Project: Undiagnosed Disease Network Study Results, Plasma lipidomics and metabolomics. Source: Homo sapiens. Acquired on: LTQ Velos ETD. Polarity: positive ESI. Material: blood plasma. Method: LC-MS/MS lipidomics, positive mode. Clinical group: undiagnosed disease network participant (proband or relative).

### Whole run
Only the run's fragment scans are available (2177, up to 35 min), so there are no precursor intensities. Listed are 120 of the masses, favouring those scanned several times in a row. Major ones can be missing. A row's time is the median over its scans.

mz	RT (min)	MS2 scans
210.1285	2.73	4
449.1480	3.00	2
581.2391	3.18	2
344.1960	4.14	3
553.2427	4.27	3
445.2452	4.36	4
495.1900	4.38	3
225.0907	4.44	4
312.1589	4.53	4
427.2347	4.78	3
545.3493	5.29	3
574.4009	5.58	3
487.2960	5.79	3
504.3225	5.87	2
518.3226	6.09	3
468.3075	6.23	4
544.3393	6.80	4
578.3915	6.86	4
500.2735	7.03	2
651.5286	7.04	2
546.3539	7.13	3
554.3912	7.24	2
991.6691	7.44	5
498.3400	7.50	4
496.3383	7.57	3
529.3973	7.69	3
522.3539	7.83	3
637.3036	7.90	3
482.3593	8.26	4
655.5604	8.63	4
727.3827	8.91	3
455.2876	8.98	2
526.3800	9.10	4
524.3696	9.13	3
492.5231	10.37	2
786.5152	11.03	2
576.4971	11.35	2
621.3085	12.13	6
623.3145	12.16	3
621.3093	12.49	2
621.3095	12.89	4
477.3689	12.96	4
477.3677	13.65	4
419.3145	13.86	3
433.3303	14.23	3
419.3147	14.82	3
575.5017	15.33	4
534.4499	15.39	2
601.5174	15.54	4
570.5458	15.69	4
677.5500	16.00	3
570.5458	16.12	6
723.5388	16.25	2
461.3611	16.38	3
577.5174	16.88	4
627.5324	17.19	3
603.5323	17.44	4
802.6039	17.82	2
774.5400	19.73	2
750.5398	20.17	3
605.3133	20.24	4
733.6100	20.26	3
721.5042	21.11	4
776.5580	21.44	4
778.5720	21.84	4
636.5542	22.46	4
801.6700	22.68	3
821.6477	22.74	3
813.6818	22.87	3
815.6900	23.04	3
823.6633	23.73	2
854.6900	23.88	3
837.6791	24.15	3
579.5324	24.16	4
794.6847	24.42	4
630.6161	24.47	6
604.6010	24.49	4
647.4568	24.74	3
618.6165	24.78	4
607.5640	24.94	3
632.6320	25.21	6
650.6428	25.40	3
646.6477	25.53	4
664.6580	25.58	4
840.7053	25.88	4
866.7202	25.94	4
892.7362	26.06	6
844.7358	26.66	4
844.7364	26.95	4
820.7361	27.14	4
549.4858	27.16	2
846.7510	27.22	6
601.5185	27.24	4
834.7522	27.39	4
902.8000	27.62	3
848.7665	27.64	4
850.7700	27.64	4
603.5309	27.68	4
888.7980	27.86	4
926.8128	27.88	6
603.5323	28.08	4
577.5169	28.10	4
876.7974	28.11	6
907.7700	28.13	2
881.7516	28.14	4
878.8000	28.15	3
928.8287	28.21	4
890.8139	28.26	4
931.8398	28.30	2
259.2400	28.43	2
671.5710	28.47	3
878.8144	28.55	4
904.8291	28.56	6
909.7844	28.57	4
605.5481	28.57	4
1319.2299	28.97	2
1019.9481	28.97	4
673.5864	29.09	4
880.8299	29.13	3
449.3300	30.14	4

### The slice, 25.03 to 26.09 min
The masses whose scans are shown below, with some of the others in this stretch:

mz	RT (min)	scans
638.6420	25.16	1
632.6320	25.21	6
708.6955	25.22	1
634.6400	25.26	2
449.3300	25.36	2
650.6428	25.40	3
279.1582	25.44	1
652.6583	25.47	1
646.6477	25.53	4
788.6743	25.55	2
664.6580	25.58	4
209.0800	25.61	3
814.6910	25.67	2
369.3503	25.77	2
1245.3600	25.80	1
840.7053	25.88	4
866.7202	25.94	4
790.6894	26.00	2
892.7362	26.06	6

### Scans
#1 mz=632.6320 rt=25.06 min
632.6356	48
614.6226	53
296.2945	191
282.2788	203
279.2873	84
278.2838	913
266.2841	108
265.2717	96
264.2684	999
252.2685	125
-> Lipid: Cer 42:1;O2 (C42H83NO3, [M+H-H2O]+). Sum composition; the individual chains are not resolved.
Peak assignments: 252.2685 = C17H34N+ | 264.2684 = C18H34N+ | 266.2841 = C18H36N+ | 278.2838 = C19H36N+ | 282.2788 = C18H36NO+ | 296.2945 = C19H38NO+ | 614.6226 = C42H80NO+ (loss of H2O) | 632.6356 = C42H82NO2+ (precursor)

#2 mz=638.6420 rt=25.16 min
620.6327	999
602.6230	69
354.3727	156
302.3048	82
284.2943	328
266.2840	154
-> Probably Cer 41:0;O2, C41H83NO3, as [M+H]+.
Peak assignments: 266.2840 = C18H36N+ | 284.2943 = C18H38NO+ | 302.3048 = C18H40NO2+ | 354.3727 = C23H48NO+ | 602.6230 = C41H80NO+ (loss of 2 H2O) | 620.6327 = C41H82NO2+ (loss of H2O)

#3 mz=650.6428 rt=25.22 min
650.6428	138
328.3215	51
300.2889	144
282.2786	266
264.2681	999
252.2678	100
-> ceramide; Cer 18:1;O2/24:0; C42H83NO3; [M+H]+. Double-bond positions are not determined.
Peak assignments: 252.2678 = C17H34N+ | 264.2681 = C18H34N+ | 282.2786 = C18H36NO+ | 300.2889 = C18H38NO2+ | 328.3215 = C20H42NO2+ | 650.6428 = C42H84NO3+ (precursor)

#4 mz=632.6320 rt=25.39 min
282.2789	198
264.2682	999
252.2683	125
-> Composition C42H82NO2+; not identified further. Class: Sphingolipids.
Peak assignments: 252.2683 = C17H34N+ | 264.2682 = C18H34N+ | 282.2789 = C18H36NO+

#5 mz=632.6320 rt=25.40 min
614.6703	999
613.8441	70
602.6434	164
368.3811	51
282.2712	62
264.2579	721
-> Composition C42H82NO2+; not identified further. A better scan would help confirm this. Some main peaks are unassigned, so the spectrum may be mixed.

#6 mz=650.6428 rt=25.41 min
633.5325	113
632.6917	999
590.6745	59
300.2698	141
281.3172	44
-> Best ion formula, uncertain: C42H84NO3+. Some main peaks are unassigned, so the spectrum may be mixed.

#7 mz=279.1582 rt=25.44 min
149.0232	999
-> Likely formula C16H22O4 ([M+H]+, ion C16H23O4+). Class: Benzene and substituted derivatives.
Peak assignments: 149.0232 = C8H5O3+
Possible structures for C16H22O4 [M+H]+ (probability): Dibutyl phthalate, CCCCOC(=O)c1ccccc1C(=O)OCCCC, p=0.27 | Diisobutyl phthalate, CC(C)COC(=O)c1ccccc1C(=O)OCC(C)C, p=0.06 | Octyl hydrogen phthalate, CCCCCCCCOC(=O)c1ccccc1C(=O)O, p=0.05 | none of these, p=0.62

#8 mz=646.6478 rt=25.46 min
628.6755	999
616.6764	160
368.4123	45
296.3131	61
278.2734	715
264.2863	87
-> Best ion formula, uncertain: C43H84NO2+. A better scan would help confirm this. Some main peaks are unassigned, so the spectrum may be mixed.

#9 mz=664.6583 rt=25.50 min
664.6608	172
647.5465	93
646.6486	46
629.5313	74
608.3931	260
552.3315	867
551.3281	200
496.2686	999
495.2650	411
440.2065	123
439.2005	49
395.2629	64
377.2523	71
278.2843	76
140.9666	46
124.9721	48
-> Best ion formula, uncertain: C43H86NO3+. Some main peaks are unassigned, so the spectrum may be mixed.

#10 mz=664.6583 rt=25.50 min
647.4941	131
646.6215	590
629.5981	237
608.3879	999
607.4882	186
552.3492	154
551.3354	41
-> Best ion formula, uncertain: C43H86NO3+. A better scan would help confirm this. Some main peaks are unassigned, so the spectrum may be mixed.

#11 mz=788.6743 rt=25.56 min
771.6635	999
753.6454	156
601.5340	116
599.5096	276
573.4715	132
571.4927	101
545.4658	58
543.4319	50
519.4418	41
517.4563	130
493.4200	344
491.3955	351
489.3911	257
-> Best ion formula, uncertain: C49H90NO6+. A better scan would help confirm this. Some main peaks are unassigned, so the spectrum may be mixed.

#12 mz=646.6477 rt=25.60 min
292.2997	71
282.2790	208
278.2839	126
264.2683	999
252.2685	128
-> [M+H-H2O]+ of Cer 18:1;O2/25:0, C43H85NO3 (rule-based lipid annotation). Double-bond positions are not determined.
Peak assignments: 252.2685 = C17H34N+ | 264.2683 = C18H34N+ | 278.2839 = C19H36N+ | 282.2790 = C18H36NO+ | 292.2997 = C20H38N+

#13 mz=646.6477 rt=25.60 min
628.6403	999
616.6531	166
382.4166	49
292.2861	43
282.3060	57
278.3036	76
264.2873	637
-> Likely formula C43H85NO3 ([M+H-H2O]+, ion C43H84NO2+). Class: Sphingolipids. A better scan would help confirm this.
Peak assignments: 628.6403 = C43H82NO+ (loss of H2O)

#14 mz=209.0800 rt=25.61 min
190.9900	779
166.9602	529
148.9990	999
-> Best ion formula, uncertain: C11H13O4+. Some main peaks are unassigned, so the spectrum may be mixed.

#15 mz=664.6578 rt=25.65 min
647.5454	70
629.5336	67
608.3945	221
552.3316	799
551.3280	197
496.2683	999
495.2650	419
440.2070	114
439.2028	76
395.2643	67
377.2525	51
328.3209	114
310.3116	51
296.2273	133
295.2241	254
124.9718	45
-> Best ion formula, uncertain: C43H86NO3+. Some main peaks are unassigned, so the spectrum may be mixed.

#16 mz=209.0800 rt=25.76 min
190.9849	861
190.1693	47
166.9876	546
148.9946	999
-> Composition C11H13O4+; not identified further. A better scan would help confirm this. Some main peaks are unassigned, so the spectrum may be mixed.

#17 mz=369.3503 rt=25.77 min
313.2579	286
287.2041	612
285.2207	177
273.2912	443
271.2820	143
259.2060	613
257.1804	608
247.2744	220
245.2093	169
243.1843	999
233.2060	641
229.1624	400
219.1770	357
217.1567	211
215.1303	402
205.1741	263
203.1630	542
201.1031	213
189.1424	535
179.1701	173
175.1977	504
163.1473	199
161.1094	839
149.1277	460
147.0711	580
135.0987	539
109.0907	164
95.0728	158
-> Best ion formula, uncertain: C27H45+. A better scan would help confirm this. Some main peaks are unassigned, so the spectrum may be mixed.

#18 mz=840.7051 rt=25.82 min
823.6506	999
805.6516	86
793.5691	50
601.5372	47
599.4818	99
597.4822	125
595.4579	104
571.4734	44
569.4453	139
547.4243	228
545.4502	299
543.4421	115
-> Best ion formula, uncertain: C53H94NO6+. A better scan would help confirm this. Some main peaks are unassigned, so the spectrum may be mixed.

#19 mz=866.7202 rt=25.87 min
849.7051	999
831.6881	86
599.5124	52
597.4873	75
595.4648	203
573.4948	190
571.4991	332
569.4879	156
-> Best ion formula, uncertain: C55H96NO6+.

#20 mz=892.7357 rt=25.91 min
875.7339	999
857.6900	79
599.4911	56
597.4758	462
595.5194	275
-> Best ion formula, uncertain: C57H98NO6+.
Peak assignments: 597.4758 = C38H63NO4+• | 875.7339 = C57H97NO5+•

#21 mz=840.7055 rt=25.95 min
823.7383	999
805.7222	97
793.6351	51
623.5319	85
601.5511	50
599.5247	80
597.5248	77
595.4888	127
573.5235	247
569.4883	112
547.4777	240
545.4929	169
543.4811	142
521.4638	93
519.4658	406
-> Best ion formula, uncertain: C53H94NO6+.

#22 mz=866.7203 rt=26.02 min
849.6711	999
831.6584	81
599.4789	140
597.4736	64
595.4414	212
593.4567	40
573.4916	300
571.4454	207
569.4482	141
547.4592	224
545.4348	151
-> Composition C55H96NO6+; not identified further. Some main peaks are unassigned, so the spectrum may be mixed.

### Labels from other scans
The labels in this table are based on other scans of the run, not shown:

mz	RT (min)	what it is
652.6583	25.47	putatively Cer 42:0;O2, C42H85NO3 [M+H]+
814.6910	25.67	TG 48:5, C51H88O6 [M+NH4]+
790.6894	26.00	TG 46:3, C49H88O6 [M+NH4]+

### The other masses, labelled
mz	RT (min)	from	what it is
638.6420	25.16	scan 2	likely Cer 41:0;O2, C41H83NO3 [M+H]+
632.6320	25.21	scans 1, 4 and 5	Cer 42:1;O2, C42H83NO3 [M+H-H2O]+
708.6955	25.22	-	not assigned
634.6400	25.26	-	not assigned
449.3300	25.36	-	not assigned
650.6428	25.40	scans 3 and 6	Cer 18:1;O2/24:0, C42H83NO3 [M+H]+
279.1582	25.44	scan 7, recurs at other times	probably C16H22O4 [M+H]+ (perhaps background, or a peak's tail)
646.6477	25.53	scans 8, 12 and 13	Cer 18:1;O2/25:0, C43H85NO3 [M+H-H2O]+
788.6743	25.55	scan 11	tentatively C49H90NO6+ (the spectrum may be mixed)
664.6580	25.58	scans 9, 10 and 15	tentatively C43H86NO3+ (the spectrum may be mixed)
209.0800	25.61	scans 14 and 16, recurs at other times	tentatively C11H13O4+ (the spectrum may be mixed) (perhaps background, or a peak's tail)
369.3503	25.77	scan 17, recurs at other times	tentatively C27H45+ (the spectrum may be mixed) (perhaps background, or a peak's tail)
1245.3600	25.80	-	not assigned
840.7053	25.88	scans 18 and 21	tentatively C53H94NO6+ (the spectrum may be mixed)
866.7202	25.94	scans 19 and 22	tentatively C55H96NO6+
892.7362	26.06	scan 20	tentatively C57H98NO6+